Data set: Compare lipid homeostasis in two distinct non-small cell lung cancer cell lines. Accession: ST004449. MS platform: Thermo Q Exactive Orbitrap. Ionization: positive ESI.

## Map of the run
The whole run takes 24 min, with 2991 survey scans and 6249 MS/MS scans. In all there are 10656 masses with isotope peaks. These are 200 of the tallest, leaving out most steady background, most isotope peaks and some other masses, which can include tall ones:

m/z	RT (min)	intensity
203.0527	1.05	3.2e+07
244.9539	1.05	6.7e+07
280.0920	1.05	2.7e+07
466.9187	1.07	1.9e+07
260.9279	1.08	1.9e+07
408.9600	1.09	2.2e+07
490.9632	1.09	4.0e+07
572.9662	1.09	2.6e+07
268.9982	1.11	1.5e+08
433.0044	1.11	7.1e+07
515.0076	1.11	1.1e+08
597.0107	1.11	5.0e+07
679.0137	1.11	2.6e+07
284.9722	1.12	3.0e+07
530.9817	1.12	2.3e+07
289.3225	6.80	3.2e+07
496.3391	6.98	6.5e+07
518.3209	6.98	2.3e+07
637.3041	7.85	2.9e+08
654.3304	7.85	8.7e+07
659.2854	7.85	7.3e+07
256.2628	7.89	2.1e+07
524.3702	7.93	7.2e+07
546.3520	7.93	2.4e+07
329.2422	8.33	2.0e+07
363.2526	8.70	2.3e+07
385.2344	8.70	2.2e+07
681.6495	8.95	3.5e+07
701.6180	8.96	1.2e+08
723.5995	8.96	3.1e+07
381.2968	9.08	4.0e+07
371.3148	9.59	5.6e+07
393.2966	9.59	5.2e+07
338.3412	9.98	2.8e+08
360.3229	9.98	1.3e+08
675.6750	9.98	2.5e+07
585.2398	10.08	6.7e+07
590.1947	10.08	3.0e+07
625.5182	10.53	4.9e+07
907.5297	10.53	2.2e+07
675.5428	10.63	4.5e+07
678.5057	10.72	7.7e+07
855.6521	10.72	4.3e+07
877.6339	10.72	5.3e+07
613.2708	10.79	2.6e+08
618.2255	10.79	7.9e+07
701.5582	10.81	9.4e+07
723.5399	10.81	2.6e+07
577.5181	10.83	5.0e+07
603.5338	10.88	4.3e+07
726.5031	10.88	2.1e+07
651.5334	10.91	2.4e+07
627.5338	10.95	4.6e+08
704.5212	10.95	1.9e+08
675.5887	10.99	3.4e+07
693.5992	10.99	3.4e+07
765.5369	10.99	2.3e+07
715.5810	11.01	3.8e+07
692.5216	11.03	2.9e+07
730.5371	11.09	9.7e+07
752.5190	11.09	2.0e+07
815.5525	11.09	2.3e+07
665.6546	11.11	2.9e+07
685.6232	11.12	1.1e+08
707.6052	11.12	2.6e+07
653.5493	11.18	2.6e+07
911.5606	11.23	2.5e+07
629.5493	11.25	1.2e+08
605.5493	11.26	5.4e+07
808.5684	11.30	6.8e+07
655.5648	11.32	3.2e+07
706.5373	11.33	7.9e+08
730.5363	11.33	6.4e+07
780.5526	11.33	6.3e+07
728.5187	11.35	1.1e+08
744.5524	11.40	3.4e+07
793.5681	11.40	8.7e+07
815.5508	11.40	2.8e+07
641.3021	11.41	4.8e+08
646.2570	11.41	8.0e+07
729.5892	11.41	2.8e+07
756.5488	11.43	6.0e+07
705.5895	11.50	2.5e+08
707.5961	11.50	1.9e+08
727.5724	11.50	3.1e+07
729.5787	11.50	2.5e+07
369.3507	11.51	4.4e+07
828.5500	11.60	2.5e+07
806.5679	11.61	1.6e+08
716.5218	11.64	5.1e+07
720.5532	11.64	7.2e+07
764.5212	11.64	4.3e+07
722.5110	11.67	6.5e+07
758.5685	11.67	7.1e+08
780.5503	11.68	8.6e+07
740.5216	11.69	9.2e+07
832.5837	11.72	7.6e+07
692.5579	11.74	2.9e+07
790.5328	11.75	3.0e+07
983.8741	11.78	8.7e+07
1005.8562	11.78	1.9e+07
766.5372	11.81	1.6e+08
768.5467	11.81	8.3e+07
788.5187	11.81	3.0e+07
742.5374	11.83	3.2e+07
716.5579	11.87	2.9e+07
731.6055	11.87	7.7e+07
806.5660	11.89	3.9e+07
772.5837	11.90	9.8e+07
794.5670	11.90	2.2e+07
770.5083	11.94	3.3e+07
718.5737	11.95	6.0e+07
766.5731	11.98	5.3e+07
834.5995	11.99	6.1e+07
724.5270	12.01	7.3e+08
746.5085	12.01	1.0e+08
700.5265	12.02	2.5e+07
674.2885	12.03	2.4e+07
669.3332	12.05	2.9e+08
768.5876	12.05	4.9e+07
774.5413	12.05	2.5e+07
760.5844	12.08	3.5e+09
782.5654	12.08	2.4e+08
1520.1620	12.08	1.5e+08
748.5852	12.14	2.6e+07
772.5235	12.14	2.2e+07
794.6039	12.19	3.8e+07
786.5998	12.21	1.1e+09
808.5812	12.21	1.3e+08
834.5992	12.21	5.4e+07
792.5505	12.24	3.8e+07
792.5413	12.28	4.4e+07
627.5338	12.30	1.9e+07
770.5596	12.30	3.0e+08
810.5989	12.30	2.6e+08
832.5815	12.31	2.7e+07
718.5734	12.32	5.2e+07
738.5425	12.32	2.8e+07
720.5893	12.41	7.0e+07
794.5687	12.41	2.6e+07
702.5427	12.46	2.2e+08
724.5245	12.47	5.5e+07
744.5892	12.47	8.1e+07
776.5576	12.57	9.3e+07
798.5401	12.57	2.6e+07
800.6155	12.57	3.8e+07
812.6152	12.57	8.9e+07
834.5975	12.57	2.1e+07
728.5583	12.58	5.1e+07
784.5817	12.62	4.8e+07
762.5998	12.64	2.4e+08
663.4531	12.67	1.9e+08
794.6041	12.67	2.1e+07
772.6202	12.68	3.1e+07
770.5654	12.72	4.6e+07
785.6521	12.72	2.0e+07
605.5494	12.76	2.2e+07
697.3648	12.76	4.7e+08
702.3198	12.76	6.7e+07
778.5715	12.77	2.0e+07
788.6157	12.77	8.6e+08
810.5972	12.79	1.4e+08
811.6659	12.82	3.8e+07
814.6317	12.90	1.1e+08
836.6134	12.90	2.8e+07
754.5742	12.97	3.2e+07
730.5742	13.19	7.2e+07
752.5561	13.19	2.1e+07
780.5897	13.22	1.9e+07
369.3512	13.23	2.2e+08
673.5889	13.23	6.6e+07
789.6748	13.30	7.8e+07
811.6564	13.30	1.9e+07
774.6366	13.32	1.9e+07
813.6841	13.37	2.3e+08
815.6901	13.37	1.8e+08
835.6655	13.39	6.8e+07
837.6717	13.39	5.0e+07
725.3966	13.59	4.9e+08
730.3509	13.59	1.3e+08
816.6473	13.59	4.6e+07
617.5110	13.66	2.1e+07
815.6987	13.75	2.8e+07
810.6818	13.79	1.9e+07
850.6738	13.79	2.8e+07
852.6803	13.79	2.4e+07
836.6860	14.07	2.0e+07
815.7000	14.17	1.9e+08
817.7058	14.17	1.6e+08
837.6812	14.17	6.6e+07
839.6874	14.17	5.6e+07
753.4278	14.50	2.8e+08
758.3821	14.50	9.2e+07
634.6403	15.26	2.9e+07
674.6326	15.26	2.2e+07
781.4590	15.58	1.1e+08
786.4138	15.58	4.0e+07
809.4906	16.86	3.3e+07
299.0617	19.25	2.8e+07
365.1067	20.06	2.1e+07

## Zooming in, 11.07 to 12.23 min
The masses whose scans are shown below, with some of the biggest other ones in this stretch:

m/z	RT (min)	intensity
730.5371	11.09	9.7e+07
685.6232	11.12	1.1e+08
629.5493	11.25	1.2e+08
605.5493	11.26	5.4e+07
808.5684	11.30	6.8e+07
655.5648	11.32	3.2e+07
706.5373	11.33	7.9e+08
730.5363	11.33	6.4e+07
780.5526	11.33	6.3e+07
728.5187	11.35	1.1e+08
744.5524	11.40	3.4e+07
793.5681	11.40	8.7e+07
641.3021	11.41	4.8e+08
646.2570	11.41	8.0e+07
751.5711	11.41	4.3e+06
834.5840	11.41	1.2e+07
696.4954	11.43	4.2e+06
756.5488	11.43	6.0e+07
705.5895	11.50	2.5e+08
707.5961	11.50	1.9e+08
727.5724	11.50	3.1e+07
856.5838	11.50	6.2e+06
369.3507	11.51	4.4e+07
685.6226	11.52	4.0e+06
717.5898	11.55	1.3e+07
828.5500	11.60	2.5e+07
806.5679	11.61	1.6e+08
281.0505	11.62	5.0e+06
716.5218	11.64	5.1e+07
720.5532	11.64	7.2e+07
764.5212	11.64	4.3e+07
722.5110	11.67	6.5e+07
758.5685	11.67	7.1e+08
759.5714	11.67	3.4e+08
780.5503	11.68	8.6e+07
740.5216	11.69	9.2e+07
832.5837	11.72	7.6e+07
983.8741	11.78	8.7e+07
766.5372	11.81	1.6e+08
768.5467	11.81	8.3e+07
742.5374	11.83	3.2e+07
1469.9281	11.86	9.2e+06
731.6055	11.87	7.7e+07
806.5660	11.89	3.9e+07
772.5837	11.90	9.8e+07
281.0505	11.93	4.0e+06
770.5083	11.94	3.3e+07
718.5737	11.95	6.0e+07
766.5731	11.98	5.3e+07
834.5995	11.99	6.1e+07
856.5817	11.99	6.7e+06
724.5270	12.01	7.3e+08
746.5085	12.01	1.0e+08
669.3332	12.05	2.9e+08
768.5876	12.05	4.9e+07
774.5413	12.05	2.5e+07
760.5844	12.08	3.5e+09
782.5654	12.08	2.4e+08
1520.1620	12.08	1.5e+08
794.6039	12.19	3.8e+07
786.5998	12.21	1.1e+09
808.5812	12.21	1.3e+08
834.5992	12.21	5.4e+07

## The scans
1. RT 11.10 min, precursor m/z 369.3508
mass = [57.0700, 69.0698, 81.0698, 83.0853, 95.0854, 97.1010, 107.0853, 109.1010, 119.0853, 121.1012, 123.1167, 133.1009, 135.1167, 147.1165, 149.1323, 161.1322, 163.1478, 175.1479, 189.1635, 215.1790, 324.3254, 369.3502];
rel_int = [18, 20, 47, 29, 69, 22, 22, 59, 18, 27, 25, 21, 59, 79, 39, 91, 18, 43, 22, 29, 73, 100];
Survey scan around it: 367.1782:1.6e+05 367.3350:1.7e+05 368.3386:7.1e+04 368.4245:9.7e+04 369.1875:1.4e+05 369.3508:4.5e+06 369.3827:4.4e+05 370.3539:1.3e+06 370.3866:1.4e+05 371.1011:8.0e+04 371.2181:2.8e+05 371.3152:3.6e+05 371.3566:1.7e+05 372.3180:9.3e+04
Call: Ion formula C27H45+; adduct and structure open. Class: Steroids and steroid derivatives.
Annotated peaks:
57.0700: C4H9+
69.0698: C5H9+
81.0698: C6H9+
83.0853: C6H11+
95.0854: C7H11+
97.1010: C7H13+
107.0853: C8H11+
109.1010: C8H13+
119.0853: C9H11+
121.1012: C9H13+
123.1167: C9H15+
133.1009: C10H13+
135.1167: C10H15+
147.1165: C11H15+
149.1323: C11H17+
161.1322: C12H17+
163.1478: C12H19+
175.1479: C13H19+
189.1635: C14H21+
215.1790: C16H23+
369.3502: C27H45+ (precursor)
Structure candidates, most likely first:
Cholesterol, CC(C)CCCC(C)C1CCC2C3CC=C4CC(O)CCC4(C)C3CCC12C as [M+H-H2O]+: 29%
5-beta-cholestan-3-beta,6-beta-diol, CC(C)CCCC(C)C1CCC2C3CC(O)C4CC(O)CCC4(C)C3CCC12C as [M+H-2H2O]+: 10%
CC(C)CCCC(C)C1CCC2C3CCC4CC(O)CC(O)C4(C)C3CCC12C as [M+H-2H2O]+: 5%
5beta-cholestane-3alpha,7alpha-diol, CC(C)CCCC(C)C1CCC2C3C(O)CC4CC(O)CCC4(C)C3CCC12C as [M+H-2H2O]+: 4%
5alpha-Hydroxycholesterol, CC(C)CCCC(C)C1CCC2C3CCC4(O)CC(O)CCC4(C)C3CCC12C as [M+H-2H2O]+: 3%
something else: 49%

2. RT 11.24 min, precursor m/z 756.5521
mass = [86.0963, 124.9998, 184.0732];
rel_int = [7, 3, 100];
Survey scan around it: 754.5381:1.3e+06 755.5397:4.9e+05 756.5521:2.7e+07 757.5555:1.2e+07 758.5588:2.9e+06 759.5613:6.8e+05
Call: Ion C42H79NO8P+, likely [M+H]+ of C42H78NO8P; structure open. Class: Glycerophospholipids.
Annotated peaks:
86.0963: C5H12N+
184.0732: C5H15NO4P+

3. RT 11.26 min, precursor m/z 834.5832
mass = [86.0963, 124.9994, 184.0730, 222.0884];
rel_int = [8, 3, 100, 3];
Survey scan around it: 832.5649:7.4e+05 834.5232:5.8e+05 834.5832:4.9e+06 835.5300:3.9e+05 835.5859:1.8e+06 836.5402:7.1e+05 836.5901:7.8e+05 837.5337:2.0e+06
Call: Tentatively the lipid PC 36:2;O3 (C44H84NO11P, [M+H]+).
Annotated peaks:
86.0963: C5H12N+
184.0730: C5H15NO4P+

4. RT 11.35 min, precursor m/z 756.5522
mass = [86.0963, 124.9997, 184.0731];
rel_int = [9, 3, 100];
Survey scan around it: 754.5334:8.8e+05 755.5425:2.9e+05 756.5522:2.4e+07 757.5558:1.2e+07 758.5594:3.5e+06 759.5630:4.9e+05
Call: phosphatidylcholine; PC 34:3; C42H78NO8P; [M+H]+. Only the total of carbons and double bonds is known.
Annotated peaks:
86.0963: C5H12N+
184.0731: C5H15NO4P+

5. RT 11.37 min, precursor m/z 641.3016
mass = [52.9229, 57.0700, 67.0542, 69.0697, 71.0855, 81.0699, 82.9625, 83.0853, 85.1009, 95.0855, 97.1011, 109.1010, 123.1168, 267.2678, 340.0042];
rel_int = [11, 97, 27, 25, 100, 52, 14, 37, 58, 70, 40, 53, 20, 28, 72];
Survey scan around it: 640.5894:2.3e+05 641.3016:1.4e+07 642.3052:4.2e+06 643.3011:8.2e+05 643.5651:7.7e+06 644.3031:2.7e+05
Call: By mass alone: 123.1168 C9H15+, 109.1010 C8H13+, 97.1011 C7H13+, 95.0855 C7H11+, 85.1009 C6H13+, 83.0853 C6H11+, 81.0699 C6H9+, 71.0855 C5H11+, 69.0697 C5H9+, 67.0542 C5H7+, 57.0700 C4H9+.

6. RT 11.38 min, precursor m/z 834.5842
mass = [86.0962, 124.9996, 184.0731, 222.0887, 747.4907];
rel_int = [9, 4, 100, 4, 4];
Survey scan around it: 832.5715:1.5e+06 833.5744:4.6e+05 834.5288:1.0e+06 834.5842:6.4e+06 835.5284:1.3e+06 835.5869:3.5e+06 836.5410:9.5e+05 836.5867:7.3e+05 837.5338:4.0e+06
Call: Tentatively the lipid PC 36:2;O3 (C44H84NO11P, [M+H]+).
Annotated peaks:
86.0962: C5H12N+
184.0731: C5H15NO4P+

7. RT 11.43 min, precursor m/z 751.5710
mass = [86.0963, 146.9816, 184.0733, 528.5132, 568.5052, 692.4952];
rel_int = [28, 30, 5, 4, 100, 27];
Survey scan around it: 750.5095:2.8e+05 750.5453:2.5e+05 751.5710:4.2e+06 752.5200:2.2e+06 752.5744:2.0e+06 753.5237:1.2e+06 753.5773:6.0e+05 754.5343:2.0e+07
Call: Ion C41H81N2NaO6P+, likely [M+Na]+ of C41H81N2O6P; structure open. Class: Sphingolipids.
Annotated peaks:
86.0963: C5H12N+
146.9816: C2H5NaO4P+
568.5052: C36H67NNaO2+
692.4952: C38H72NNaO6P+

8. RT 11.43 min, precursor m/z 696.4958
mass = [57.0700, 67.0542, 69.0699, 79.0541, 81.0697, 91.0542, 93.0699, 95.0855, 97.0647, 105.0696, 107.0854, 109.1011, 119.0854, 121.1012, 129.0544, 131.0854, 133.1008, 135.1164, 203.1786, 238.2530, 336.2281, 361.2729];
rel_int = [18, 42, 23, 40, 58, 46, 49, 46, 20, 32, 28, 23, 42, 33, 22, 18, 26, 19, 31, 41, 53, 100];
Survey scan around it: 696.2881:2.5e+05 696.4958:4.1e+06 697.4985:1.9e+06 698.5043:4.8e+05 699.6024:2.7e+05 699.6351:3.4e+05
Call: Ion formula C39H71NO7P+; adduct and structure open. Class: Glycerophospholipids.
Annotated peaks:
57.0700: C4H9+
67.0542: C5H7+
69.0699: C5H9+
79.0541: C6H7+
81.0697: C6H9+
91.0542: C7H7+
93.0699: C7H9+
95.0855: C7H11+
97.0647: C6H9O+
105.0696: C8H9+
107.0854: C8H11+
109.1011: C8H13+
119.0854: C9H11+
121.1012: C9H13+
129.0544: C6H9O3+
131.0854: C10H11+
133.1008: C10H13+
135.1164: C10H15+
203.1786: C15H23+
238.2530: C16H32N+
336.2281: C16H35NO4P+
361.2729: C23H37O3+

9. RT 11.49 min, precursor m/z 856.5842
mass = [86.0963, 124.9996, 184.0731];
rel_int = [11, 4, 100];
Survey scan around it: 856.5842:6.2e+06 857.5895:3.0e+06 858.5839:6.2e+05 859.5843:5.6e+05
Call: Fragments are those of a phosphatidylcholine. Mass fits PC 42:9, C50H82NO8P, as [M+H]+. Sum composition; the individual chains are not resolved.
Annotated peaks:
86.0963: C5H12N+
124.9996: C2H6O4P+
184.0731: C5H15NO4P+

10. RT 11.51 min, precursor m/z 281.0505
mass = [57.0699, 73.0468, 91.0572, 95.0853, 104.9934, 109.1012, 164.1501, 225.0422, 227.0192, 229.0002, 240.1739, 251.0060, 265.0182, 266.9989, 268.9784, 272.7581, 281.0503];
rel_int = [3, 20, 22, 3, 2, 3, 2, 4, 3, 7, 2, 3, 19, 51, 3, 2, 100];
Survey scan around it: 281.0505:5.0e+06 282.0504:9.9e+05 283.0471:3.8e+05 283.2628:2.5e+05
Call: Likely siloxane background ion.

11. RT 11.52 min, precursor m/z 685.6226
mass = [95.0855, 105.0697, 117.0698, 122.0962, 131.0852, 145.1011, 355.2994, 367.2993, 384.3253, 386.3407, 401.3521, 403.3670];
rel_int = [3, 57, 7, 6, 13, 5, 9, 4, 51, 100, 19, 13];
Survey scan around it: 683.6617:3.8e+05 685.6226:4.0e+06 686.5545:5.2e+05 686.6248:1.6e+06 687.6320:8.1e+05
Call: Ion formula probably C44H81N2O3+.
Annotated peaks:
105.0697: C8H9+
117.0698: C9H9+
122.0962: C8H12N+
131.0852: C10H11+
145.1011: C11H13+
355.2994: C25H39O+
384.3253: C26H42NO+
386.3407: C26H44NO+
401.3521: C26H45N2O+
403.3670: C26H47N2O+
Structure candidates for C44H80N2O3 [M+H]+, most likely first:
CCCCCCCCCCCCCCCCCC(=O)NCc1cccc(CNC(=O)CCCCCCCCCCC(O)CCCCCC)c1: 15%
CCCCCCCCCCCCCCCCCC(=O)NCc1ccc(CNC(=O)CCCCCCCCCCC(O)CCCCCC)cc1 (in silico): 4%
something else: 81%

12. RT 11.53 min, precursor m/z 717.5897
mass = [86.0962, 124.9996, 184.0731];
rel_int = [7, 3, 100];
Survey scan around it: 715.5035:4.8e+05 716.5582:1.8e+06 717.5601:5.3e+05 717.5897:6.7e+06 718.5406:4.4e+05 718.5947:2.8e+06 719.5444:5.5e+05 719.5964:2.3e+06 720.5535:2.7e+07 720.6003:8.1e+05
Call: Tentatively the lipid SM 35:1;O2 (C40H82N2O6P, [M]+).
Annotated peaks:
86.0962: C5H12N+
184.0731: C5H15NO4P+

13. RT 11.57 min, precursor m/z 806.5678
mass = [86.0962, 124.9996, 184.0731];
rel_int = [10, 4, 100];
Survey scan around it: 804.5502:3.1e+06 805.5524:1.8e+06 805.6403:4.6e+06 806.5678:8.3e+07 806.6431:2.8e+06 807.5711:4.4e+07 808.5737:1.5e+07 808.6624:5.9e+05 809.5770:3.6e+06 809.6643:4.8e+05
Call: Fragments are those of a phosphatidylcholine. Mass fits PC 38:6, C46H80NO8P, as [M+H]+.
Annotated peaks:
86.0962: C5H12N+
124.9996: C2H6O4P+
184.0731: C5H15NO4P+

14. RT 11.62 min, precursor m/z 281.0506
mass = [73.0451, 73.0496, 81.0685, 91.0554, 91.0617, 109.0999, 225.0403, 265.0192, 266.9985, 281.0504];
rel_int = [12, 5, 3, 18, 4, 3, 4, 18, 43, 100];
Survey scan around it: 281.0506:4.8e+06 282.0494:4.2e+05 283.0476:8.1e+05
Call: Likely siloxane background ion.

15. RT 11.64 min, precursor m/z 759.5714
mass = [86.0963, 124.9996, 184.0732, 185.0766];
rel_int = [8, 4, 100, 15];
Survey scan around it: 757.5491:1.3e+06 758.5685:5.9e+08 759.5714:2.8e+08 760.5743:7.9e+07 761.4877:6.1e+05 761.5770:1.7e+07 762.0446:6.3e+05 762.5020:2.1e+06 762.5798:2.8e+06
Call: Lipid PC 34:2 (C42H80NO8P, [M+H]+); chains and positions are not fixed. The selected precursor is its M+1 isotope peak.

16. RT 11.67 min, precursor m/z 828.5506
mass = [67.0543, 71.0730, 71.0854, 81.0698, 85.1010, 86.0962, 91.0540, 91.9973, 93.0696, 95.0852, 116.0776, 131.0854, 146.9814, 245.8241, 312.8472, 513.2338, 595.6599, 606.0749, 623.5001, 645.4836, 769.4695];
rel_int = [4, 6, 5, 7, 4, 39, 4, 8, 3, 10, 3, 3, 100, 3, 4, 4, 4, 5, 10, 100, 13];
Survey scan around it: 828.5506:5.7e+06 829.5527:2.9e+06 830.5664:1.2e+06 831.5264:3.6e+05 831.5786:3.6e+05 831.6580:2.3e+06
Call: Elutes with scan 13, and together they fit one molecule, C46H80NO8P, as [M+H]+ there and [M+Na]+ here. That would make the ion C46H80NNaO8P+.
Annotated peaks:
67.0543: C5H7+
71.0854: C5H11+
81.0698: C6H9+
86.0962: C5H12N+
91.0540: C7H7+
91.9973: CH2NO4+
95.0852: C7H11+
146.9814: C2H5NaO4P+

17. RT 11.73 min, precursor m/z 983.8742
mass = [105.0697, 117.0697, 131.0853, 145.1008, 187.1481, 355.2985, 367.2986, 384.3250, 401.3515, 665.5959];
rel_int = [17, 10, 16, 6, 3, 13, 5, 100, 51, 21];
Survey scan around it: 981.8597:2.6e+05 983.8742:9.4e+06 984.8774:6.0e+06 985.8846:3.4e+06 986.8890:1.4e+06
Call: By mass alone: 145.1008 C11H13+, 131.0853 C10H11+, 117.0697 C9H9+, 105.0697 C8H9+.

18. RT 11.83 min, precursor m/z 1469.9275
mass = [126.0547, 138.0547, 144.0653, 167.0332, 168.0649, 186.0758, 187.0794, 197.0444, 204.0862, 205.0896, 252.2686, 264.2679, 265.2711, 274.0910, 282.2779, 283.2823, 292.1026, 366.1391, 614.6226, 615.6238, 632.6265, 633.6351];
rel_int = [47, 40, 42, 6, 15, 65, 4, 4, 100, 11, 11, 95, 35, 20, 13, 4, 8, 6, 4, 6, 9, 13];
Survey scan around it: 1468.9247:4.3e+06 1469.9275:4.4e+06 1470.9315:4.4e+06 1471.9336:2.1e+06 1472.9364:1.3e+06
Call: Tentatively GM2 d18:1/24:0, CCCCCCCCCCCCCC=CC(O)C(COC1OC(CO)C(OC2OC(CO)C(OC3OC(CO)C(O)C(O)C3NC(C)=O)C(OC3(C(=O)O)CC(O)C(NC(C)=O)C(C(O)C(O)CO)O3)C2O)C(O)C1O)NC(=O)CCCCCCCCCCCCCCCCCCCCCCC or a related isomer (C73H133N3O26, [M+H]+). Class: Sphingolipids. The selected precursor is its M+1 isotope peak.

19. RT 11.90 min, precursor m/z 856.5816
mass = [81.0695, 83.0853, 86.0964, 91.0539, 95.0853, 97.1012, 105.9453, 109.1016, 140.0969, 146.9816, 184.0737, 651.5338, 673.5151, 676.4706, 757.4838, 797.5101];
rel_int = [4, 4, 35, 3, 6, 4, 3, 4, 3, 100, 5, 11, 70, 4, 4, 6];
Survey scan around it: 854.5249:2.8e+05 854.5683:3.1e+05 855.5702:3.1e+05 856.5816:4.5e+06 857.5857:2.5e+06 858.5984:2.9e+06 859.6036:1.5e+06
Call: Probably PC 40:6, C48H84NO8P, as [M+Na]+.
Annotated peaks:
81.0695: C6H9+
83.0853: C6H11+
86.0964: C5H12N+
95.0853: C7H11+
97.1012: C7H13+
146.9816: C2H5NaO4P+
797.5101: C45H75NaO8P+

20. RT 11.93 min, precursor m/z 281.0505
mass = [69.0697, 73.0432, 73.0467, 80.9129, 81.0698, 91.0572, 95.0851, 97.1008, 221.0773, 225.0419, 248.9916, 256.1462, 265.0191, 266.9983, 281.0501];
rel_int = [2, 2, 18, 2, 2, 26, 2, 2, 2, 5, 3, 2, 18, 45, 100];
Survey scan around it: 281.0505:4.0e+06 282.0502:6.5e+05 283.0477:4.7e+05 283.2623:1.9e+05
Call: Likely siloxane background ion.

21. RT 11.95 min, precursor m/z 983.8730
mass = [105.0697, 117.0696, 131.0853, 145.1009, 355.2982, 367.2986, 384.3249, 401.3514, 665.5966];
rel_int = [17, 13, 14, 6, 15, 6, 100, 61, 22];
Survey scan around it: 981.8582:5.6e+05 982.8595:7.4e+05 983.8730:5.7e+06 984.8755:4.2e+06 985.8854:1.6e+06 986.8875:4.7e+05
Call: By mass alone: 145.1009 C11H13+, 131.0853 C10H11+, 117.0696 C9H9+, 105.0697 C8H9+.

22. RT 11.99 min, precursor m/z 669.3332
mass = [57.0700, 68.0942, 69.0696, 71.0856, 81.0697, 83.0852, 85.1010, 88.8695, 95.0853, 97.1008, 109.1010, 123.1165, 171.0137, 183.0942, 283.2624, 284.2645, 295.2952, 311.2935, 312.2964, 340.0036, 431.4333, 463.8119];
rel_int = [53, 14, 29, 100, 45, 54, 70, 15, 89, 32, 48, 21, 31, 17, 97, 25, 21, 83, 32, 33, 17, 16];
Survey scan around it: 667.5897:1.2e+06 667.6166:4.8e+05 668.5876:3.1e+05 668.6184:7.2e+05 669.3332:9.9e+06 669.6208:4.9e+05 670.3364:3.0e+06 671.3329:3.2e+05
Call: Ranked ion formulas (unconfirmed): C30H53O16+ 0.68. The first would be C30H52O16 as [M+H]+. Assuming C30H53O16+: assigned ions: 311.2935 C20H39O2+, 283.2624 C18H35O2+, 123.1165 C9H15+, 109.1010 C8H13+, 97.1008 C7H13+, 95.0853 C7H11+, 85.1010 C6H13+, 83.0852 C6H11+, 81.0697 C6H9+, 71.0856 C5H11+, 69.0696 C5H9+, 57.0700 C4H9+.

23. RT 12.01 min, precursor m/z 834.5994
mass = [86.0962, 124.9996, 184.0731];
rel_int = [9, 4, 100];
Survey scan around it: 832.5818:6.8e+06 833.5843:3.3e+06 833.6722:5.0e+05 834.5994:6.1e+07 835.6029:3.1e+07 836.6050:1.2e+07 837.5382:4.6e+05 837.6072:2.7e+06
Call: Comes out with scan 19, and the two masses fit one molecule, C48H84NO8P, as [M+Na]+ there and [M+H]+ here. Lipid: PC 40:6 (C48H84NO8P, [M+H]+).
Annotated peaks:
86.0962: C5H12N+
124.9996: C2H6O4P+
184.0731: C5H15NO4P+

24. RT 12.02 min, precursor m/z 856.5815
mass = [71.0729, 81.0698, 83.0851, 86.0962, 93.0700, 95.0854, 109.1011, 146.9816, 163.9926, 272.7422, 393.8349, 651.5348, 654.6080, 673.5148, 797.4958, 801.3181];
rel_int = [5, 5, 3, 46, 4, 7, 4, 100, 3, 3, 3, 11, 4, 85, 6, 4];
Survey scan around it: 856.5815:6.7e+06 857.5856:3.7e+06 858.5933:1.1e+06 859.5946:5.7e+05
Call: Probably PC 40:6, C48H84NO8P, as [M+Na]+.
Annotated peaks:
81.0698: C6H9+
86.0962: C5H12N+
95.0854: C7H11+
109.1011: C8H13+
146.9816: C2H5NaO4P+
651.5348: C43H71O4+

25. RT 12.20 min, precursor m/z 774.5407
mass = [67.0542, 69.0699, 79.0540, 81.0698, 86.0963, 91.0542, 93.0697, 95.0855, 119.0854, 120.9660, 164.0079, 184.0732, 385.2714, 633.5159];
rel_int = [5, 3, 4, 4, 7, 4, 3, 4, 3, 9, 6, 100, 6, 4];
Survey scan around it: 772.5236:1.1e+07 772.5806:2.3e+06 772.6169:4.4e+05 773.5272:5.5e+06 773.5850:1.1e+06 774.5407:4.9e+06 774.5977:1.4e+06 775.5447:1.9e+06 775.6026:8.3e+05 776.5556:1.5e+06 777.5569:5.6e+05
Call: Ion formula C45H77NO7P+; adduct and structure open. Class: Glycerophospholipids. This scan alone may not settle the call.
Annotated peaks:
67.0542: C5H7+
81.0698: C6H9+
86.0963: C5H12N+
91.0542: C7H7+
184.0732: C5H15NO4P+
385.2714: C18H42O6P+

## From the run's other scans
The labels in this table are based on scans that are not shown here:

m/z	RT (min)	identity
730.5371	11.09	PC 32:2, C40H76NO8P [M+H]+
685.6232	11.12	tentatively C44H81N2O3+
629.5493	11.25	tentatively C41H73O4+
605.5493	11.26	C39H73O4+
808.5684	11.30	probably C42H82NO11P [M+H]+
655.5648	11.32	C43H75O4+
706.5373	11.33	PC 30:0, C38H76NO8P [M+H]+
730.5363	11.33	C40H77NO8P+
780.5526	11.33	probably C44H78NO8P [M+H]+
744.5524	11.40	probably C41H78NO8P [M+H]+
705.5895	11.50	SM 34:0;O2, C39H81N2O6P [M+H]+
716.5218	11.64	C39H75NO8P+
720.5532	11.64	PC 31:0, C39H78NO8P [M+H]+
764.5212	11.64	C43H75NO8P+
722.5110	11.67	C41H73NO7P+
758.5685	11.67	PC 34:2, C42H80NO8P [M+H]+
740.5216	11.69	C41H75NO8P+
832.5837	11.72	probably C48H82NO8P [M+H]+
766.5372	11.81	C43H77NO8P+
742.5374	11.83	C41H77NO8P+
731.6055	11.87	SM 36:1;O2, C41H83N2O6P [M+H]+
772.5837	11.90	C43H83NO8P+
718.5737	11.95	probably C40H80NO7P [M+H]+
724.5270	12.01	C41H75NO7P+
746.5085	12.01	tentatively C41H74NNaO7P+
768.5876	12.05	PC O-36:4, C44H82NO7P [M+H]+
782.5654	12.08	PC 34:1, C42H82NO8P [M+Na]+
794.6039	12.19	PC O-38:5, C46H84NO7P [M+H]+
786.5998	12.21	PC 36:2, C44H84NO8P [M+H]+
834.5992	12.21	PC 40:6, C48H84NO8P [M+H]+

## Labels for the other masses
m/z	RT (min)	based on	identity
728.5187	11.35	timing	probably [M+Na]+ of the molecule that gives 706.5373 (PC 30:0)
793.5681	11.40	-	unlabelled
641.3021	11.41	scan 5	unlabelled
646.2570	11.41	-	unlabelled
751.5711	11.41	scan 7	probably C41H81N2O6P [M+Na]+
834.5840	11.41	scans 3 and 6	tentatively PC 36:2;O3, C44H84NO11P [M+H]+
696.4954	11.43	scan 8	C39H71NO7P+
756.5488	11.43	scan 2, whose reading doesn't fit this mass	unlabelled
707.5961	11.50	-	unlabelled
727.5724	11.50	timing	probably [M+Na]+ of the molecule that gives 705.5895 (SM 34:0;O2)
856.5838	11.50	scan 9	PC 42:9, C50H82NO8P [M+H]+
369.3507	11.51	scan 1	C27H45+
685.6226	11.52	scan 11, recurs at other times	tentatively C44H81N2O3+ (perhaps background, or a peak's tail)
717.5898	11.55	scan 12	tentatively SM 35:1;O2, C40H82N2O6P [M]+
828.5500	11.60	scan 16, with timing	probably [M+Na]+ of the molecule that gives 806.5679 (PC 38:6)
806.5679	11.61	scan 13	PC 38:6, C46H80NO8P [M+H]+
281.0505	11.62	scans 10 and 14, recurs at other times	probably a siloxane background ion (perhaps background, or a peak's tail)
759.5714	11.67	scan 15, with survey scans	probably an isotope peak of 758.5685
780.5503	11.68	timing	probably [M+Na]+ of the molecule that gives 758.5685 (PC 34:2)
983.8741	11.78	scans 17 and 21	unlabelled
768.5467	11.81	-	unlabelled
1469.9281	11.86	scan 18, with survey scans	probably an isotope peak of 1468.9247
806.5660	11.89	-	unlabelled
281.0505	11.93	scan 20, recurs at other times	probably a siloxane background ion (perhaps background, or a peak's tail)
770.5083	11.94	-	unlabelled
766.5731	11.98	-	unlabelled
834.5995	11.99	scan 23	PC 40:6, C48H84NO8P [M+H]+
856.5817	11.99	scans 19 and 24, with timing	probably [M+Na]+ of the molecule that gives 834.5995 (PC 40:6)
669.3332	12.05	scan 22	unlabelled
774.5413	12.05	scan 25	probably C45H77NO7P+
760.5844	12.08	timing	probably [M+H]+ of the molecule that gives 782.5654 (PC 34:1)
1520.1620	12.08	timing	probably [2M+H]+ of the molecule that gives 782.5654 (PC 34:1)
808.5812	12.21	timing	probably [M+Na]+ of the molecule that gives 786.5998 (PC 36:2)

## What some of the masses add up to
- At 11.33 min, 2 masses probably come from one molecule, PC 30:0 (C38H76NO8P): 706.5373 [M+H]+ and 728.5187 [M+Na]+.
- At 11.50 min, 2 masses probably come from one molecule, SM 34:0;O2 (C39H81N2O6P): 705.5895 [M+H]+ and 727.5724 [M+Na]+.
- At 11.61 min, 2 masses probably come from one molecule, PC 38:6 (C46H80NO8P): 806.5679 [M+H]+ and 828.5500 [M+Na]+.
- At 11.67 min, 2 masses probably come from one molecule, PC 34:2 (C42H80NO8P): 758.5685 [M+H]+ and 780.5503 [M+Na]+.
- At 11.99 min, 2 masses probably come from one molecule, PC 40:6 (C48H84NO8P): 834.5995 [M+H]+ and 856.5817 [M+Na]+.
- At 12.08 min, 3 masses probably come from one molecule, PC 34:1 (C42H82NO8P): 782.5654 [M+Na]+, 760.5844 [M+H]+ and 1520.1620 [2M+H]+.
- At 12.21 min, 2 masses probably come from one molecule, PC 36:2 (C44H84NO8P): 786.5998 [M+H]+ and 808.5812 [M+Na]+.